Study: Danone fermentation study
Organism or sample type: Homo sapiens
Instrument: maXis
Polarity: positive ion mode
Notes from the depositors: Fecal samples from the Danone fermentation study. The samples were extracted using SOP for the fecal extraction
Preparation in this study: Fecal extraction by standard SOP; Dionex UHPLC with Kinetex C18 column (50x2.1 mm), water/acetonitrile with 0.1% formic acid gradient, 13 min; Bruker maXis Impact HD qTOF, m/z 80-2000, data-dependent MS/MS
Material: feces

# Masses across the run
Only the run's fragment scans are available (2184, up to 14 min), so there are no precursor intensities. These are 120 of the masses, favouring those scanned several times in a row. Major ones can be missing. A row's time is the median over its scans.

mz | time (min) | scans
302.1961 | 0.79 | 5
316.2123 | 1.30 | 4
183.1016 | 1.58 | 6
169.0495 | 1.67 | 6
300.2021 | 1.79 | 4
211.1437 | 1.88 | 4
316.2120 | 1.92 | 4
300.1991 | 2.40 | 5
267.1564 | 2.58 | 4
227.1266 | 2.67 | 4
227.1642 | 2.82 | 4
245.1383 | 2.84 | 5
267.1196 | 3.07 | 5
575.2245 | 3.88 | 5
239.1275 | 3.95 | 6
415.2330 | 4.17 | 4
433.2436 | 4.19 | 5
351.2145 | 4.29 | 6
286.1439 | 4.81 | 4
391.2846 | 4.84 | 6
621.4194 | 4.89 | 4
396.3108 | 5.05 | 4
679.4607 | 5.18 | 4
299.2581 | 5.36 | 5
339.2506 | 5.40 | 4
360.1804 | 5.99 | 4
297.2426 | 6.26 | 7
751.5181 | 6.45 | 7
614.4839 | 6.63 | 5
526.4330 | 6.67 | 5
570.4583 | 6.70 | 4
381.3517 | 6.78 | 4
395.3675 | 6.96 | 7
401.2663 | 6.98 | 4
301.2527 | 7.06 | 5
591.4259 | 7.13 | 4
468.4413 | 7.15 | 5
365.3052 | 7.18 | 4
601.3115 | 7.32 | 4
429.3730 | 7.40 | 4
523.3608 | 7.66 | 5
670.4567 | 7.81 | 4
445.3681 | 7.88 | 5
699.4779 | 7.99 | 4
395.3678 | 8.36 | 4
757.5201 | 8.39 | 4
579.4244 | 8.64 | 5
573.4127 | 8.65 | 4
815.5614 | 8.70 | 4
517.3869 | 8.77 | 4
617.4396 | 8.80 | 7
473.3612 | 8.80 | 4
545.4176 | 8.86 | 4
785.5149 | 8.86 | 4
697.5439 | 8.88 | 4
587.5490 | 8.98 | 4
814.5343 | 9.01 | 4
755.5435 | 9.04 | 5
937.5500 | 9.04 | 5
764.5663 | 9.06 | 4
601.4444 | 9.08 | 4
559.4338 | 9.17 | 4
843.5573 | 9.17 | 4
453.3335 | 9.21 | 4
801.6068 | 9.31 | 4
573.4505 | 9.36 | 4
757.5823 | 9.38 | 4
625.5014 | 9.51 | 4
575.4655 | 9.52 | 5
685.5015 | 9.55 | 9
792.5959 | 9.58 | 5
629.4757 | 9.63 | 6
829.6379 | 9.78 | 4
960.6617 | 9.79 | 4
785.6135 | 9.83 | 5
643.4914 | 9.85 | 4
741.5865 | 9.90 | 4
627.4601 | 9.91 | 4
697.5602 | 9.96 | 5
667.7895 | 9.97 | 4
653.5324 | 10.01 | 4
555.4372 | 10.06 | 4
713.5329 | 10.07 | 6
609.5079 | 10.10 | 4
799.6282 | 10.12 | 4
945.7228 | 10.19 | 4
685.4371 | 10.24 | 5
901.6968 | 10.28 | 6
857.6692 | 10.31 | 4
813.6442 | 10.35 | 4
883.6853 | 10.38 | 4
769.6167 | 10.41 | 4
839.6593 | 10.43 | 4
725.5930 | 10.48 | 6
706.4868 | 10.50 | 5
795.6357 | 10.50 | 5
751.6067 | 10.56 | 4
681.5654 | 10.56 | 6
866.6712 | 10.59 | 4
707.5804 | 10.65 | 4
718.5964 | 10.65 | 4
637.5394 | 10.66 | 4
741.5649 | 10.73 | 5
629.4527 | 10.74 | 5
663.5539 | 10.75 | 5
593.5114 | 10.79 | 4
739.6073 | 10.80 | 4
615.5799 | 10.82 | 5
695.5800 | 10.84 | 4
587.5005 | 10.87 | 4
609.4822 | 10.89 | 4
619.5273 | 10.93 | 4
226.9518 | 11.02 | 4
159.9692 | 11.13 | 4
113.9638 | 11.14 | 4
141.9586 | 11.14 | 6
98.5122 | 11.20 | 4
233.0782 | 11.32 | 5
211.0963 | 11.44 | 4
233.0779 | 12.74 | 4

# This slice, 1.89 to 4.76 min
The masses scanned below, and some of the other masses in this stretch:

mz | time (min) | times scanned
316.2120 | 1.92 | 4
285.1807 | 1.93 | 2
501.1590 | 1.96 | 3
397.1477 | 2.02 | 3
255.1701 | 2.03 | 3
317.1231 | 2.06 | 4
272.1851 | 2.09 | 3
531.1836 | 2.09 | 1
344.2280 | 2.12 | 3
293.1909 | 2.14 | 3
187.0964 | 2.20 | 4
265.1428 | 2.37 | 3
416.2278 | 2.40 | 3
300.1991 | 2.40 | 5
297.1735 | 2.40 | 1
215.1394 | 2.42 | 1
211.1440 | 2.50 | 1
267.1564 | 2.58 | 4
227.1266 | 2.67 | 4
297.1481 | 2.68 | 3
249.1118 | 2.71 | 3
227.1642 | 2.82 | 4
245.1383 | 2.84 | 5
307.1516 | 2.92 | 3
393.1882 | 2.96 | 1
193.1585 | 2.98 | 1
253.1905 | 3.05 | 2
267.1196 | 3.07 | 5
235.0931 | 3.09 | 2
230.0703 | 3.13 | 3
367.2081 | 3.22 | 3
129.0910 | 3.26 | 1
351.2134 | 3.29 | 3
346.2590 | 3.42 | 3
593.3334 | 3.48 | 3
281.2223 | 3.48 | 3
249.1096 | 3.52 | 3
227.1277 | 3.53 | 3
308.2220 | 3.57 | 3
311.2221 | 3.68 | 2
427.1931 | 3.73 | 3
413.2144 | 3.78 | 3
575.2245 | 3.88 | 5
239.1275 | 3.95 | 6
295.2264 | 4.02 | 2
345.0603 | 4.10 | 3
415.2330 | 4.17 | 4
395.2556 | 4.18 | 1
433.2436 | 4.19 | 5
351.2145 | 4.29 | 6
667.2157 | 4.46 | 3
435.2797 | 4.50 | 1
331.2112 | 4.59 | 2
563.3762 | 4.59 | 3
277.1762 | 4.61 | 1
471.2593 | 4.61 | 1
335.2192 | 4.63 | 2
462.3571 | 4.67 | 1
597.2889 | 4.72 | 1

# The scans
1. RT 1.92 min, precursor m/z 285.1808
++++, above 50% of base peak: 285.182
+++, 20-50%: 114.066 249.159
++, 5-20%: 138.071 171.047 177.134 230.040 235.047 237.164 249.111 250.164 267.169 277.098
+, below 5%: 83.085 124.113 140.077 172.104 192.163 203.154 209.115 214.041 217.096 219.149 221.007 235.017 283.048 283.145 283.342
Best ion formula, uncertain: C14H25N2O4+.

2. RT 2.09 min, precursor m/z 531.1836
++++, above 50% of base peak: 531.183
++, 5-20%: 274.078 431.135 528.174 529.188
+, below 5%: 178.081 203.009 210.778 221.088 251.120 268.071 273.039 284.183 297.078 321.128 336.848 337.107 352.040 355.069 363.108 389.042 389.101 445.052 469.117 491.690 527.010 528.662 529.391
Best ion formula, uncertain: C25H32NaO11+.

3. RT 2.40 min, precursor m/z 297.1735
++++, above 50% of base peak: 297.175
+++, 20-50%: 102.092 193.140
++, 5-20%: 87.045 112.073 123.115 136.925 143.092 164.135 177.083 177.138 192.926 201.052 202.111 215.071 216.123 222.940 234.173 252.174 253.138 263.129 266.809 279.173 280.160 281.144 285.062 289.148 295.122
Fragments with one fitting formula: 87.045 C4H7O2+.

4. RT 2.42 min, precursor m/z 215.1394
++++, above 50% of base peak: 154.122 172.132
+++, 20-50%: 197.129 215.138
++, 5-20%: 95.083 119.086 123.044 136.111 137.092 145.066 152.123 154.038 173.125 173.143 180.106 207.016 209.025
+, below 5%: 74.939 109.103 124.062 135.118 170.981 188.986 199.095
Best ion formula, uncertain: C10H19N2O3+. A better scan would help confirm this.

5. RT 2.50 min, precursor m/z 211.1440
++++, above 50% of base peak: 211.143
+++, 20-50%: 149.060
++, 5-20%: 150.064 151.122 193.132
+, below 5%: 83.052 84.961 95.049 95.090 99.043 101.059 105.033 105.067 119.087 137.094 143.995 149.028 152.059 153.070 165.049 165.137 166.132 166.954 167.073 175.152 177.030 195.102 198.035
Best ion formula, uncertain: C11H19N2O2+.

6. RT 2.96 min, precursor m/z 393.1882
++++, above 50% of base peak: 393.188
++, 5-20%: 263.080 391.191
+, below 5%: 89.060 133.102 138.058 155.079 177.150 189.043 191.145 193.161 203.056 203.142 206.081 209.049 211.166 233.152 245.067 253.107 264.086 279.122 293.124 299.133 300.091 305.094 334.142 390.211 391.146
Best ion formula, uncertain: C19H30NaO7+. This ion alone may not settle the call.

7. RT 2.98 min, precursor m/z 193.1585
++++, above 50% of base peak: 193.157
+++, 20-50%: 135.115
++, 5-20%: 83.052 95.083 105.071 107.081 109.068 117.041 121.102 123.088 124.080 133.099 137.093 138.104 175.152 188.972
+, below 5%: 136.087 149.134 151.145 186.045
Fragments with one fitting formula: 136.087 C7H10N3+.

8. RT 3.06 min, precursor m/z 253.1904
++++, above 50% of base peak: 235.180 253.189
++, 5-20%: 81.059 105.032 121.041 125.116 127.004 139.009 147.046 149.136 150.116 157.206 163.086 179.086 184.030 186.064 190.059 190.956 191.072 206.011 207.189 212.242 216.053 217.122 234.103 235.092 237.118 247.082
Losses from the precursor: H2O to 235.180.

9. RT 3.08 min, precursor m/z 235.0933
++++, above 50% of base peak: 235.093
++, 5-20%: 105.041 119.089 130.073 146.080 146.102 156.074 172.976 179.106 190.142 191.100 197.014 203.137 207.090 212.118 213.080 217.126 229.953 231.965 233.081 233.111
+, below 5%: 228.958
Composition C11H16NaO4+; not identified further. This ion alone may not settle the call.

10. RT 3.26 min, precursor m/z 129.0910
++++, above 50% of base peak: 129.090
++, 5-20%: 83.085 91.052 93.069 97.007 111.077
Composition C7H13O2+; not identified further. A better scan would help confirm this.

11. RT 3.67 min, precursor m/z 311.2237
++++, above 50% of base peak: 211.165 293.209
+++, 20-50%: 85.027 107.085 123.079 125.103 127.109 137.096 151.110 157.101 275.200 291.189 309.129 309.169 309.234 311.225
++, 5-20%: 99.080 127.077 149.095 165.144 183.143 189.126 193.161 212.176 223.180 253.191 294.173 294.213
Fragments with one fitting formula: 107.085 C8H11+.

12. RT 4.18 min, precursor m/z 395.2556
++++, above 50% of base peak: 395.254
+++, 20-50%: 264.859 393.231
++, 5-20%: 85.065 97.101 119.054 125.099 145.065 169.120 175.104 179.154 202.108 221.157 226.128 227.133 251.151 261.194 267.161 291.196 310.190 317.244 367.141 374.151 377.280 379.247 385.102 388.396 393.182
Composition C24H36NaO3+; not identified further. This ion alone may not settle the call.

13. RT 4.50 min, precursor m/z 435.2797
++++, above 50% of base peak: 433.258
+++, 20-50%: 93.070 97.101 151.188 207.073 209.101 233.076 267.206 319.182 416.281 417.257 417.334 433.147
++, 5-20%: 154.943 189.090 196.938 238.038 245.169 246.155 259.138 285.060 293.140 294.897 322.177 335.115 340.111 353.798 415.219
Fragments with one fitting formula: 97.101 C7H13+, 93.070 C7H9+.

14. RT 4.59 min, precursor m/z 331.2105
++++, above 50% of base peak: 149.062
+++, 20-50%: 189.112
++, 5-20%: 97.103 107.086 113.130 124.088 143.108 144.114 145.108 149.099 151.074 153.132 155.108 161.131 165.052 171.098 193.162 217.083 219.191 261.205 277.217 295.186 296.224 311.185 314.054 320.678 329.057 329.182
Best ion formula, uncertain: C17H31O6+. A better scan would help confirm this. Some main peaks are unassigned, so the spectrum may be mixed.

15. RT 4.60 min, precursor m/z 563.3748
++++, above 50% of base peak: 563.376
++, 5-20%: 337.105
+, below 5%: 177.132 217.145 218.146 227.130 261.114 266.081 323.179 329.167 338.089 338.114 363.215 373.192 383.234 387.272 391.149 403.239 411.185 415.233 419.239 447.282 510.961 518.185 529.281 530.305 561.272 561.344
Composition C27H56NaO10+; not identified further. This ion alone may not settle the call.

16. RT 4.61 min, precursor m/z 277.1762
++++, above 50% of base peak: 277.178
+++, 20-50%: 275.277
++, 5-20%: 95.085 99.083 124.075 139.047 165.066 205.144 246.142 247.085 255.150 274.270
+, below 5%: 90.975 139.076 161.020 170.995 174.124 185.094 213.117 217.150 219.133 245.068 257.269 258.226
Best ion formula, uncertain: C15H26NaO3+. A better scan would help confirm this.

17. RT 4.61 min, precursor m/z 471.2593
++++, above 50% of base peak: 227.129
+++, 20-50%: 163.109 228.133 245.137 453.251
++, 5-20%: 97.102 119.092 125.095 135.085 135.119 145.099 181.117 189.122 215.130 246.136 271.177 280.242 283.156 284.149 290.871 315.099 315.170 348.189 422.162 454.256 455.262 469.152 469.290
Best ion formula, uncertain: C24H39O9+. A better scan would help confirm this.

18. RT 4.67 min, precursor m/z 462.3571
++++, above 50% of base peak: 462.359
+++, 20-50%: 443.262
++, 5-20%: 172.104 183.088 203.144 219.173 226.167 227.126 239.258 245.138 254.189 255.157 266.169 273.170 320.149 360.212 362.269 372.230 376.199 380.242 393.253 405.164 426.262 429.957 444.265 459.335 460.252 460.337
Best ion formula, uncertain: C28H48NO4+.

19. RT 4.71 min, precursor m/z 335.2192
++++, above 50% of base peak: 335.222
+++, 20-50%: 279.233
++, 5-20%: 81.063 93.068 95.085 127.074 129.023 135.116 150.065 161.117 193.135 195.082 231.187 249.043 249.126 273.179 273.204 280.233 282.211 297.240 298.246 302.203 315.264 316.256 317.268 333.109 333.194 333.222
Fragments with one fitting formula: 161.117 C8H17O3+.

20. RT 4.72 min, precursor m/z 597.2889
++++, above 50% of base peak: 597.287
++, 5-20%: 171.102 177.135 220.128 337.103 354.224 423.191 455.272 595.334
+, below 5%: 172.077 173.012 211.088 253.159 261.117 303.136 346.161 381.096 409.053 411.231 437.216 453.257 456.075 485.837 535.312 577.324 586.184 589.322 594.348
Composition C28H46NaO12+; not identified further. This ion alone may not settle the call.

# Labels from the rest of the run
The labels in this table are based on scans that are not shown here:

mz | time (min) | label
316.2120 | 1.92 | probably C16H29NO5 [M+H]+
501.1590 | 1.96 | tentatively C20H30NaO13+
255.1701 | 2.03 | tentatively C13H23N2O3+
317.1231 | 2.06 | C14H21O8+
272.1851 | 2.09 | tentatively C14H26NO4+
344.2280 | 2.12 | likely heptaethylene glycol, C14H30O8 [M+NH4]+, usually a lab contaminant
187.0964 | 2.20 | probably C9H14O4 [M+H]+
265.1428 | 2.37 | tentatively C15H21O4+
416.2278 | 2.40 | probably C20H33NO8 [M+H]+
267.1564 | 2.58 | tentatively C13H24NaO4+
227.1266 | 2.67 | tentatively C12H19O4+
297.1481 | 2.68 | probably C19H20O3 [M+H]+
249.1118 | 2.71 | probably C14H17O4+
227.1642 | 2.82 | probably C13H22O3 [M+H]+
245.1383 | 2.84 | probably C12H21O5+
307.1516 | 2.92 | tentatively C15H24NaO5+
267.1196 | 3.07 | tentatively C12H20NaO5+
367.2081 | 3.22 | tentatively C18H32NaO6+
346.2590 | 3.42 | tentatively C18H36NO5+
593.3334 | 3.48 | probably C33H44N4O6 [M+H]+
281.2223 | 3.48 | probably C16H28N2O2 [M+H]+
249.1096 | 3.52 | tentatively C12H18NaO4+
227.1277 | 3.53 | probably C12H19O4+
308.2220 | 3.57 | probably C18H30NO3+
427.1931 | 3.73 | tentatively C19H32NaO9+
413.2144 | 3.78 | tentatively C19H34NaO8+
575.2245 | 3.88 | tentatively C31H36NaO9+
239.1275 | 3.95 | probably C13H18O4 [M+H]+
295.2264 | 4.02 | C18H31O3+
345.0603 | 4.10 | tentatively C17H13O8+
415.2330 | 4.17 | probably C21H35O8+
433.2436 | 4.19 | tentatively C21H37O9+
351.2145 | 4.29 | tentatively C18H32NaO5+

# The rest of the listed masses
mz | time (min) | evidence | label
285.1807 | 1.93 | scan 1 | tentatively C14H25N2O4+
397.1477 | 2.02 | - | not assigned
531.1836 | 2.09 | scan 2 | tentatively C25H32NaO11+
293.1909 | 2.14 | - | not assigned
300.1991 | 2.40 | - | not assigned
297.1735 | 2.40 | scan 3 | not assigned
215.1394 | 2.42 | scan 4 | tentatively C10H19N2O3+
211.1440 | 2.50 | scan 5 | tentatively C11H19N2O2+
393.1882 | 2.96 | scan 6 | tentatively C19H30NaO7+
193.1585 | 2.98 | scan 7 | not assigned
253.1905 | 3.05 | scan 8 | not assigned
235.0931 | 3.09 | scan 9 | probably C11H16NaO4+
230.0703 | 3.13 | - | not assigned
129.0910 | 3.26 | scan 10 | probably C7H13O2+
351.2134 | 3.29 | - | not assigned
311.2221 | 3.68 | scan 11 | not assigned
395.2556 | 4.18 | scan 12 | probably C24H36NaO3+
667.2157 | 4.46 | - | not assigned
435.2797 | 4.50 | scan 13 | not assigned
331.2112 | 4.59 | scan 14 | tentatively C17H31O6+ (the spectrum may be mixed)
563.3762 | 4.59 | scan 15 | probably C27H56NaO10+
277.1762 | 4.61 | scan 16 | tentatively C15H26NaO3+
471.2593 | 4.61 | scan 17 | tentatively C24H39O9+
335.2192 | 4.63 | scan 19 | not assigned
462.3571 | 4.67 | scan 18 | tentatively C28H48NO4+
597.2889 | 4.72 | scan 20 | probably C28H46NaO12+